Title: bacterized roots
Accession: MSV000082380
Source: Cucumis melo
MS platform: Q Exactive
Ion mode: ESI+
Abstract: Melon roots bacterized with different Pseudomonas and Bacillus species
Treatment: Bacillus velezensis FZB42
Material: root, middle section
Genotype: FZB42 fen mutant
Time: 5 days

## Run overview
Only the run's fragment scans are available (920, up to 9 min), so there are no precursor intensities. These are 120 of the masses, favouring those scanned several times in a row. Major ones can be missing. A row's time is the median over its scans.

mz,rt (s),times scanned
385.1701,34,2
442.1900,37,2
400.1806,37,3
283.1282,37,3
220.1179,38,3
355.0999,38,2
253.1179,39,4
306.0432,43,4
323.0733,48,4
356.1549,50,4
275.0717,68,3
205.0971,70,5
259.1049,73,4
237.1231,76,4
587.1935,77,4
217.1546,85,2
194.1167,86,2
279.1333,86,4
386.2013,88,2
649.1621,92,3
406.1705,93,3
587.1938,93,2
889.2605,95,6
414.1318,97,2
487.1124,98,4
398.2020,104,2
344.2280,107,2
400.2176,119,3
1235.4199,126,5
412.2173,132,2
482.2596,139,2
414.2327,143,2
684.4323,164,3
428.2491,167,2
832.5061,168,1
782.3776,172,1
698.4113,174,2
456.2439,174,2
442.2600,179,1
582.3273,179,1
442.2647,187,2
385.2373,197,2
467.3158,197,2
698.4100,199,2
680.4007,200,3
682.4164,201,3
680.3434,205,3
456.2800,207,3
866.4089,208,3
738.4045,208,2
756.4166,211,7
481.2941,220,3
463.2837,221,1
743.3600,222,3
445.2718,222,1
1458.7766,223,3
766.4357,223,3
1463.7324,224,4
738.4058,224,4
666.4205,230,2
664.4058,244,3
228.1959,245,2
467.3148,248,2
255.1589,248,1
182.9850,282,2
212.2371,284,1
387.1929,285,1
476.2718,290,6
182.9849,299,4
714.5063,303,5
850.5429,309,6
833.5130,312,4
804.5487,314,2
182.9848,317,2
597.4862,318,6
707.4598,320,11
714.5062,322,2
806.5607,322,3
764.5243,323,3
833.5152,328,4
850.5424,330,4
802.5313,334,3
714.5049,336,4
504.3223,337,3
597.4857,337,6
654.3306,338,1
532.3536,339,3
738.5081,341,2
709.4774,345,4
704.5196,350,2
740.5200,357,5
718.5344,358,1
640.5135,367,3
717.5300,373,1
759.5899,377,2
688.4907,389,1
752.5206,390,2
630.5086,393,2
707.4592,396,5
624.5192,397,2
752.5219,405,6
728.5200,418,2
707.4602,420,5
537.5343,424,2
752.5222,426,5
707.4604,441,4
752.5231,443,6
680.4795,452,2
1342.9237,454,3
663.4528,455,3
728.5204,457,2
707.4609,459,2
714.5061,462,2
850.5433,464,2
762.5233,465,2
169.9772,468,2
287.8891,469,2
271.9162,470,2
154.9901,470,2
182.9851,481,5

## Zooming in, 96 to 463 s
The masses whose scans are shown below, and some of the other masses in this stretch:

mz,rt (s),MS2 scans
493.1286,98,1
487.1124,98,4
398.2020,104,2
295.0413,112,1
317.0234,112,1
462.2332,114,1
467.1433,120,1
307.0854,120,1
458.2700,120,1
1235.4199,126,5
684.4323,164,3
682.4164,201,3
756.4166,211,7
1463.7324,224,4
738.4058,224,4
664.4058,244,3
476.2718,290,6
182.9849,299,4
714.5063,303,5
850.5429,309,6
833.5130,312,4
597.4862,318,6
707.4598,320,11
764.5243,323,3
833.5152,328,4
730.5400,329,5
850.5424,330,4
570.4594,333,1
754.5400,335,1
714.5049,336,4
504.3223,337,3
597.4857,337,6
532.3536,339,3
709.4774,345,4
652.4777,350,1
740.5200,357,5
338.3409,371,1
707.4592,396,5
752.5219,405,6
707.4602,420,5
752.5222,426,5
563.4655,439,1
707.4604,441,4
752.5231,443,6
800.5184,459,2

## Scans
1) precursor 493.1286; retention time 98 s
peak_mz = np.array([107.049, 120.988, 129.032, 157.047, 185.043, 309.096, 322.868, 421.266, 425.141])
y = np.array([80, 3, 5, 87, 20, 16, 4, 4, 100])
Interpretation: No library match. Candidate ion formulas, none certain: C25H26NaO7S+, score 0.19; C21H26NaO12+, score 0.09. Small ions: 107.049 C7H7O+.

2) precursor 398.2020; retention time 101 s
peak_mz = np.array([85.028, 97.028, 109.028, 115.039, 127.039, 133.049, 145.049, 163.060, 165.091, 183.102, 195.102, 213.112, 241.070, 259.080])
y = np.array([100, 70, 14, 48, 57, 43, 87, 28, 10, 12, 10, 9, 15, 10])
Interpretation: [M+NH4]+ of C16H28O10; a weak lead is C=C(C)CCOC1OC(COC2OCC(O)C(O)C2O)C(O)C(O)C1O or something close to it. Likely class: Fatty Acyls.
Assigned peaks: 85.028 C4H5O2+; 97.028 C5H5O2+; 109.028 C6H5O2+; 115.039 C5H7O3+; 127.039 C6H7O3+; 133.049 C5H9O4+; 145.049 C6H9O4+; 163.060 C6H11O5+; 165.091 C10H13O2+; 183.102 C10H15O3+; 195.102 C11H15O3+; 213.112 C11H17O4+
Candidates for C16H28O10 [M+NH4]+, with the chance of each: C=C(C)CCOC1OC(COC2OCC(O)C(O)C2O)C(O)C(O)C1O: 8%; C=C(C)CCOC1OC(COC2OC(CO)C(O)C2O)C(O)C(O)C1O: 5%; CCC=CCOC1OC(COC2OCC(O)C(O)C2O)C(O)C(O)C1O: 5%; none of these: 82%

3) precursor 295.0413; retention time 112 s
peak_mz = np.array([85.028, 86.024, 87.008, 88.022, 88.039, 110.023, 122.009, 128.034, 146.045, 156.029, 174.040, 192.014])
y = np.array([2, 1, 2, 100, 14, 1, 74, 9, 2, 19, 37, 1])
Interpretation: Tentative composition C9H15N2O5S2+. This ion alone may not settle the call.
Assigned peaks: 88.022 C3H6NS+; 88.039 C3H6NO2+; 128.034 C5H6NO3+; 156.029 C6H6NO4+

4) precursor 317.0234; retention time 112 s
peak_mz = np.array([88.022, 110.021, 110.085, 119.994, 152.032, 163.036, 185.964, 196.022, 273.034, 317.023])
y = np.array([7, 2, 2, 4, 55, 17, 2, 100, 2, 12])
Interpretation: Tentative composition C9H14N2NaO5S2+. Likely class: Carboxylic acids and derivatives.
Assigned peaks: 88.022 C3H6NS+; 152.032 C5H7NNaO3+; 317.023 C9H14N2NaO5S2+ (precursor)

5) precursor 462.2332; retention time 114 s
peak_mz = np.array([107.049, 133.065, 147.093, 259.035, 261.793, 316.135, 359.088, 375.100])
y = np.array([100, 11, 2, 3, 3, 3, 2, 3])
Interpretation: Tentative composition C21H36NO10+.
Assigned peaks: 107.049 C7H7O+; 133.065 C9H9O+

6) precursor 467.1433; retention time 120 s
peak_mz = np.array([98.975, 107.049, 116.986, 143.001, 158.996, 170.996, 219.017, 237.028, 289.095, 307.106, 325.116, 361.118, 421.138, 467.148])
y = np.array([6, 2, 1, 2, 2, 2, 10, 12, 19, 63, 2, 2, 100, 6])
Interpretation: Likely metal adduct ion.

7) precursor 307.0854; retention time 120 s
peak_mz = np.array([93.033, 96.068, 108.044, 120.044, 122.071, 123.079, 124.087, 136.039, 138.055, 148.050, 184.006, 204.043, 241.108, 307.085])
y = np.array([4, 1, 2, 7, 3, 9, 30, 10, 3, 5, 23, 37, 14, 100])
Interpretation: Likely Cc1cc(C)nc(NS(=O)(=O)c2ccc(NC=O)cc2)n1 (C13H14N4O3S, [M+H]+). Likely class: Benzene and substituted derivatives.
Assigned peaks: 93.033 C6H5O+; 108.044 C6H6NO+; 120.044 C7H6NO+ (*c1ccc(NC=O)cc1); 122.071 C6H8N3+ (*Nc1nc(C)cc(C)n1); 123.079 C6H9N3+•; 124.087 C6H10N3+ (*Nc1nc(C)cc(C)n1); 136.039 C7H6NO2+; 138.055 C7H8NO2+; 148.050 C7H6N3O+; 184.006 C7H6NO3S+ (*S(=O)(=O)c1ccc(NC=O)cc1); 204.043 C6H10N3O3S+; 241.108 C13H13N4O+ loss of H2O2S; 307.085 C13H15N4O3S+ (precursor)
Candidates for C13H14N4O3S [M+H]+, with the chance of each: Cc1cc(C)nc(NS(=O)(=O)c2ccc(NC=O)cc2)n1: 73%; none of these: 27%

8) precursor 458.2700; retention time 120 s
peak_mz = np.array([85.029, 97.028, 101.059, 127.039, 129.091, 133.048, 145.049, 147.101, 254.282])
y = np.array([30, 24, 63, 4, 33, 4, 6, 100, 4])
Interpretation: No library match. Formula: undetermined. Small ions: 101.059 C5H9O2+, 97.028 C5H5O2+, 85.029 C4H5O2+.

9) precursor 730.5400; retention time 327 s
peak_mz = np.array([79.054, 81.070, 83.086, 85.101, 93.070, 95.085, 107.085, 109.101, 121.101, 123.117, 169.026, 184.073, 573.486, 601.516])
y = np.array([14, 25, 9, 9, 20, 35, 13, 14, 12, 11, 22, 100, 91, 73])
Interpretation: Lipid: PC 32:2 (C40H76NO8P, [M+H]+).
Assigned peaks: 79.054 C6H7+; 81.070 C6H9+; 83.086 C6H11+; 85.101 C6H13+; 93.070 C7H9+; 95.085 C7H11+; 107.085 C8H11+; 109.101 C8H13+; 121.101 C9H13+; 123.117 C9H15+; 169.026 C4H10O5P+; 184.073 C5H15NO4P+; 573.486 C37H65O4+; 601.516 C39H69O4+

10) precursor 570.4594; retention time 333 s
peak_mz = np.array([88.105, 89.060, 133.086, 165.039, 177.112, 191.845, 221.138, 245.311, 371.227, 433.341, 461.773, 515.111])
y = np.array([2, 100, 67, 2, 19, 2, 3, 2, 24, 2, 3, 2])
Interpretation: Likely formula C29H60O9 ([M+NH4]+, ion C29H64NO9+). Likely class: Organooxygen compounds.
Assigned peaks: 89.060 C4H9O2+; 133.086 C6H13O3+; 177.112 C8H17O4+; 371.227 C16H35O9+
Candidates for C29H60O9 [M+NH4]+, with the chance of each: CCCCCCCCCCCC(C)OCCOCCOCCOCCOCCOCCOCCOCCO: 26%; CCCCCCCCCCCCCOCCOCCOCCOCCOCCOCCOCCOCCO: 14%; CCCCCCCCCCC(CC)OCCOCCOCCOCCOCCOCCOCCOCCO (in silico): 4%; CCCCCCC(CCCCCC)OCCOCCOCCOCCOCCOCCOCCOCCO (in silico): 3%; none of these: 53%

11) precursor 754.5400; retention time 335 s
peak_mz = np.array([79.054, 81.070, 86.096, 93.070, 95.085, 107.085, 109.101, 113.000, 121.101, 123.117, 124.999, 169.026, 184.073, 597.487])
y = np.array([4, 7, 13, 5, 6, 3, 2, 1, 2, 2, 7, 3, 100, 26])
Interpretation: [M+H]+ of PC 34:4, C42H76NO8P (rule-based lipid annotation).
Assigned peaks: 79.054 C6H7+; 81.070 C6H9+; 86.096 C5H12N+; 93.070 C7H9+; 95.085 C7H11+; 124.999 C2H6O4P+; 184.073 C5H15NO4P+

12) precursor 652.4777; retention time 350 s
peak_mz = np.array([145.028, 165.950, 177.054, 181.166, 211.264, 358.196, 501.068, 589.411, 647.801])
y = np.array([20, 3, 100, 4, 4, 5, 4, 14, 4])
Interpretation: Likely formula C37H62O8 ([M+NH4]+, ion C37H66NO8+).
Assigned peaks: 145.028 C9H5O2+; 177.054 C10H9O3+; 589.411 C35H57O7+
Candidates for C37H62O8 [M+NH4]+, with the chance of each: COc1cc(C=CC(=O)OCCCCCCCCCCCCCCCCCCCCCCCC(=O)OCC(O)CO)ccc1O: 48%; none of these: 52%

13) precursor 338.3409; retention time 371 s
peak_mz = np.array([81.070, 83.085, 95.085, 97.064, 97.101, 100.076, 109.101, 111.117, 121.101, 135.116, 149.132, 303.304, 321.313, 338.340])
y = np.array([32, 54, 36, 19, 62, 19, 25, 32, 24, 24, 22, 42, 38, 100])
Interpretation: Likely formula C22H43NO ([M+H]+, ion C22H44NO+).
Assigned peaks: 81.070 C6H9+; 83.085 C6H11+; 95.085 C7H11+; 97.064 C6H9O+; 97.101 C7H13+; 100.076 C5H10NO+; 109.101 C8H13+; 111.117 C8H15+; 121.101 C9H13+; 135.116 C10H15+; 149.132 C11H17+; 303.304 C22H39+ loss of H2O + NH3; 321.313 C22H41O+ loss of NH3; 338.340 C22H44NO+ (precursor)

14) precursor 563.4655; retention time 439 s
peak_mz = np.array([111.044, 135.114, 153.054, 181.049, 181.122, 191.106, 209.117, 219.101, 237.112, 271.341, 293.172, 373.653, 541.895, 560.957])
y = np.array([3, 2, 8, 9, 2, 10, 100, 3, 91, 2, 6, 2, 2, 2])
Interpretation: Composition C35H63O5+; not identified further.
Assigned peaks: 153.054 C8H9O3+; 181.049 C9H9O4+; 191.106 C12H15O2+; 209.117 C12H17O3+; 237.112 C13H17O4+

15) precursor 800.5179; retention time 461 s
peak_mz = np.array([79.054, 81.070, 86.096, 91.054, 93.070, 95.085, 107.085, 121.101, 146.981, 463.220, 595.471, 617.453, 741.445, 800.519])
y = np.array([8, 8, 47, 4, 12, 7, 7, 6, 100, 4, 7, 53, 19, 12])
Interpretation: Composition C44H76NNaO8P+; not identified further. Likely class: Glycerophospholipids.
Assigned peaks: 79.054 C6H7+; 81.070 C6H9+; 86.096 C5H12N+; 93.070 C7H9+; 95.085 C7H11+; 107.085 C8H11+; 121.101 C9H13+; 146.981 C2H5NaO4P+; 463.220 C23H37NaO6P+; 741.445 C41H67NaO8P+ loss of C3H9N; 800.519 C44H76NNaO8P+ (precursor)

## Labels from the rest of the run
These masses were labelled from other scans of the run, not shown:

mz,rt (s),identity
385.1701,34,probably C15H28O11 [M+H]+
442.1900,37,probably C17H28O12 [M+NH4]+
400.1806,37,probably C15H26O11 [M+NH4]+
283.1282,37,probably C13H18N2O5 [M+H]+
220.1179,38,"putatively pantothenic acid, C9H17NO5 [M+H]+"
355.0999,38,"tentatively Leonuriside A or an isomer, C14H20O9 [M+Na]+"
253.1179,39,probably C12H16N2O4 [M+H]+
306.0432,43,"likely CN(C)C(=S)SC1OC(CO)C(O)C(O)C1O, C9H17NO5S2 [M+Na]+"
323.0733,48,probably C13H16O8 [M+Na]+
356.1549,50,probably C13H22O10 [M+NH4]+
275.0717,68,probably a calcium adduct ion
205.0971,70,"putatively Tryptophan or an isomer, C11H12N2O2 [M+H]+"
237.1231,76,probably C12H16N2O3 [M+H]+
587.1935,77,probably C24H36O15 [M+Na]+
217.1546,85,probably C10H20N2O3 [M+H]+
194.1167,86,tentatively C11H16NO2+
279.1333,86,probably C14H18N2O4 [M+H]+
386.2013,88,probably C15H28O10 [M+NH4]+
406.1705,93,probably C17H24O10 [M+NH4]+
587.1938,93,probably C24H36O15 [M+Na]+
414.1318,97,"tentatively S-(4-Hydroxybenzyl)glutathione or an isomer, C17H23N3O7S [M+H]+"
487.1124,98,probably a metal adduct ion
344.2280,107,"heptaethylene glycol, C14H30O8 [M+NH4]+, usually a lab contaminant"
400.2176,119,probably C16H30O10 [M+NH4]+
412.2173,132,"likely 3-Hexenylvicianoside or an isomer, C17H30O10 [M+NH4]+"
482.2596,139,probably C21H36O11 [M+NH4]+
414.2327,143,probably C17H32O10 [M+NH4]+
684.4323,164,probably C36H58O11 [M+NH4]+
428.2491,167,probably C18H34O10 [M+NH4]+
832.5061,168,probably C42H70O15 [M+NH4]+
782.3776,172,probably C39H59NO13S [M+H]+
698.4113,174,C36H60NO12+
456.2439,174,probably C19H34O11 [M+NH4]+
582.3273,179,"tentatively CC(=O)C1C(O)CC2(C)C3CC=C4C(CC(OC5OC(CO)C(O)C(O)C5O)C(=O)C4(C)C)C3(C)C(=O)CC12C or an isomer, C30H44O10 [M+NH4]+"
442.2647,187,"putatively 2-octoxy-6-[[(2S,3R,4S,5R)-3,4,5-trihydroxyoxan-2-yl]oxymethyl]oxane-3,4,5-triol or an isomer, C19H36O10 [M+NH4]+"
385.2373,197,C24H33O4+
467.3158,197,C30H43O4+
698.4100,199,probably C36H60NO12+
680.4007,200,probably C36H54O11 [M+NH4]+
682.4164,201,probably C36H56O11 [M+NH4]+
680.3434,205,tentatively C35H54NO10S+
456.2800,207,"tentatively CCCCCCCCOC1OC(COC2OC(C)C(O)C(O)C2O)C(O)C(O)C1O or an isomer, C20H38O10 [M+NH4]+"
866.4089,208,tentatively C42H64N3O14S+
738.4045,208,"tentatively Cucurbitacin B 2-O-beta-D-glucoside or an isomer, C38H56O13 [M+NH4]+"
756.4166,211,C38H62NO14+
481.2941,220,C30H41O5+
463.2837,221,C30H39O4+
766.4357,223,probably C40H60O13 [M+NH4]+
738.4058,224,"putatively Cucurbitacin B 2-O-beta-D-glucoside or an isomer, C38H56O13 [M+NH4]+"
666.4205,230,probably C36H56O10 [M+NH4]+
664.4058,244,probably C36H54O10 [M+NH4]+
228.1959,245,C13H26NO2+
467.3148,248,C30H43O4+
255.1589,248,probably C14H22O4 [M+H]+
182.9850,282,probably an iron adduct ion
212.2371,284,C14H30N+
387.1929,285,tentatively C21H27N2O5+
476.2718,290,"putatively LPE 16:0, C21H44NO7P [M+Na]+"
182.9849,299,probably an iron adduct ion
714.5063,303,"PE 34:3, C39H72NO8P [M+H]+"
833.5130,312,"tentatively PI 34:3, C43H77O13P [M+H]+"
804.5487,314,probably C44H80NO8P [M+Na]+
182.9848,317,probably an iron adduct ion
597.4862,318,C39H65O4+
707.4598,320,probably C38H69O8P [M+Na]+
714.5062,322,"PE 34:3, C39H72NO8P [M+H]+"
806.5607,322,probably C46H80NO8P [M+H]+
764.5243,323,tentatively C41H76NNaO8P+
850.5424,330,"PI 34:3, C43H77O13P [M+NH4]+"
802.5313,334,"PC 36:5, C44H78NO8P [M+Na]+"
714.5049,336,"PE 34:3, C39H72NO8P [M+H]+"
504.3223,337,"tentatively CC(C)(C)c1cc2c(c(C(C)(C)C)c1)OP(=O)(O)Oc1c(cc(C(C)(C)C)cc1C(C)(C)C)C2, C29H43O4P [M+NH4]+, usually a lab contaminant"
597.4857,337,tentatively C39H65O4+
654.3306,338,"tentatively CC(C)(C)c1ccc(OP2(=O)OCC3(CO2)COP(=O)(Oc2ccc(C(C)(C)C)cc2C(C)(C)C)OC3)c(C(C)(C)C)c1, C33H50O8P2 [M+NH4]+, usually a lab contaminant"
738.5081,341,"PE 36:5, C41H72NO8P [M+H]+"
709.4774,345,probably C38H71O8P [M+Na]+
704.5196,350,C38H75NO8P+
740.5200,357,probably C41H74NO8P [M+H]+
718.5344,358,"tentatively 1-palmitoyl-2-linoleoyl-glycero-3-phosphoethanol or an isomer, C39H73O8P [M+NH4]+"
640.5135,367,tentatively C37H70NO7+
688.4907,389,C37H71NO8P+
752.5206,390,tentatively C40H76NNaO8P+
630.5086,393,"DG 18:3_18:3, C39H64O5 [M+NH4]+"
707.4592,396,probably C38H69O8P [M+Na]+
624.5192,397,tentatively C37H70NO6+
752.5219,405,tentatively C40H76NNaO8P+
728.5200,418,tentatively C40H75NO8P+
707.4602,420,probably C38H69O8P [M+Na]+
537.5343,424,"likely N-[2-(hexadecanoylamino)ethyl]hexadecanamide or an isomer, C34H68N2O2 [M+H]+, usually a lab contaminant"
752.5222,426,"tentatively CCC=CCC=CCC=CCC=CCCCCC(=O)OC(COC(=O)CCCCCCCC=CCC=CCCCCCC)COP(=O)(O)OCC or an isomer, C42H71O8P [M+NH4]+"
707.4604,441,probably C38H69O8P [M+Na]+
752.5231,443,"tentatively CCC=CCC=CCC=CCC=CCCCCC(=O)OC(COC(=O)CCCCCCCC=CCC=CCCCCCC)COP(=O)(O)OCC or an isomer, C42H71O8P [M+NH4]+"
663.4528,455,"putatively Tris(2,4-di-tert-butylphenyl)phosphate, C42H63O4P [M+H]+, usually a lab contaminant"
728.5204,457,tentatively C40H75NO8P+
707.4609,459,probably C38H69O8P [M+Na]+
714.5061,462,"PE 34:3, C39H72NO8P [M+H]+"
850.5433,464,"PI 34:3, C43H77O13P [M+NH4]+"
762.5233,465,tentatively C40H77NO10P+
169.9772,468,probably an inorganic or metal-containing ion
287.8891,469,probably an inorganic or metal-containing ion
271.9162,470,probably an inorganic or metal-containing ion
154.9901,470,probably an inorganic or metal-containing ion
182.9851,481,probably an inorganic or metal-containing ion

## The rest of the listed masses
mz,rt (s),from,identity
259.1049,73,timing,probably [M+Na]+ of the molecule that gives 237.1231 (C12H16N2O3)
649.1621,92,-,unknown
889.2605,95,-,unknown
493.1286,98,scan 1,unknown
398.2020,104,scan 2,"tentatively C=C(C)CCOC1OC(COC2OCC(O)C(O)C2O)C(O)C(O)C1O or an isomer, C16H28O10 [M+NH4]+"
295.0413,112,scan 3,tentatively C9H15N2O5S2+
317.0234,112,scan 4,tentatively C9H14N2NaO5S2+
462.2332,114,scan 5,tentatively C21H36NO10+
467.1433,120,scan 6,probably a metal adduct ion
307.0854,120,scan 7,"likely Cc1cc(C)nc(NS(=O)(=O)c2ccc(NC=O)cc2)n1, C13H14N4O3S [M+H]+"
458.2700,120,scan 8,unknown
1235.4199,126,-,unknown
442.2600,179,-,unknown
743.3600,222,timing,probably [M+Na]+ of the molecule that gives 738.4058 (putatively Cucurbitacin B 2-O-beta-D-glucoside or an isomer)
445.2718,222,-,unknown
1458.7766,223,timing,probably [2M+NH4]+ of the molecule that gives 738.4058 (putatively Cucurbitacin B 2-O-beta-D-glucoside or an isomer)
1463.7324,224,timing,probably [2M+Na]+ of the molecule that gives 738.4058 (putatively Cucurbitacin B 2-O-beta-D-glucoside or an isomer)
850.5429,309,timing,probably [M+NH4]+ of the molecule that gives 833.5130 (tentatively PI 34:3)
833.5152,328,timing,probably [M+H]+ of the molecule that gives 850.5424 (PI 34:3)
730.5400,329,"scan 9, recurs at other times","PC 32:2, C40H76NO8P [M+H]+ (perhaps background, or a peak's tail)"
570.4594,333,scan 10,probably C29H60O9 [M+NH4]+
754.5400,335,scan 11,"PC 34:4, C42H76NO8P [M+H]+"
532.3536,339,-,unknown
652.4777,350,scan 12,probably C37H62O8 [M+NH4]+
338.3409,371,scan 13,probably C22H43NO [M+H]+
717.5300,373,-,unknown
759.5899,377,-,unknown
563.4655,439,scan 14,C35H63O5+
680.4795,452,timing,"probably [M+NH4]+ of the molecule that gives 663.4528 (putatively Tris(2,4-di-tert-butylphenyl)phosphate), usually a lab contaminant"
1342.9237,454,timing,"probably [2M+NH4]+ of the molecule that gives 663.4528 (putatively Tris(2,4-di-tert-butylphenyl)phosphate), usually a lab contaminant"
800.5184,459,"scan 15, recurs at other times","C44H76NNaO8P+ (perhaps background, or a peak's tail)"

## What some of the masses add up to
- At 76 s, 2 masses probably come from one molecule, C12H16N2O3: 237.1231 [M+H]+ and 259.1049 [M+Na]+.
- At 224 s, 4 masses probably come from one molecule, putatively Cucurbitacin B 2-O-beta-D-glucoside or an isomer (C38H56O13): 738.4058 [M+NH4]+, 743.3600 [M+Na]+, 1463.7324 [2M+Na]+ and 1458.7766 [2M+NH4]+.
- At 312 s, 2 masses probably come from one molecule, tentatively PI 34:3 (C43H77O13P): 833.5130 [M+H]+ and 850.5429 [M+NH4]+.
- At 330 s, 2 masses probably come from one molecule, PI 34:3 (C43H77O13P): 850.5424 [M+NH4]+ and 833.5152 [M+H]+.
- At 455 s, 3 masses probably come from one molecule, putatively Tris(2,4-di-tert-butylphenyl)phosphate (C42H63O4P), usually a lab contaminant: 663.4528 [M+H]+, 680.4795 [M+NH4]+ and 1342.9237 [2M+NH4]+.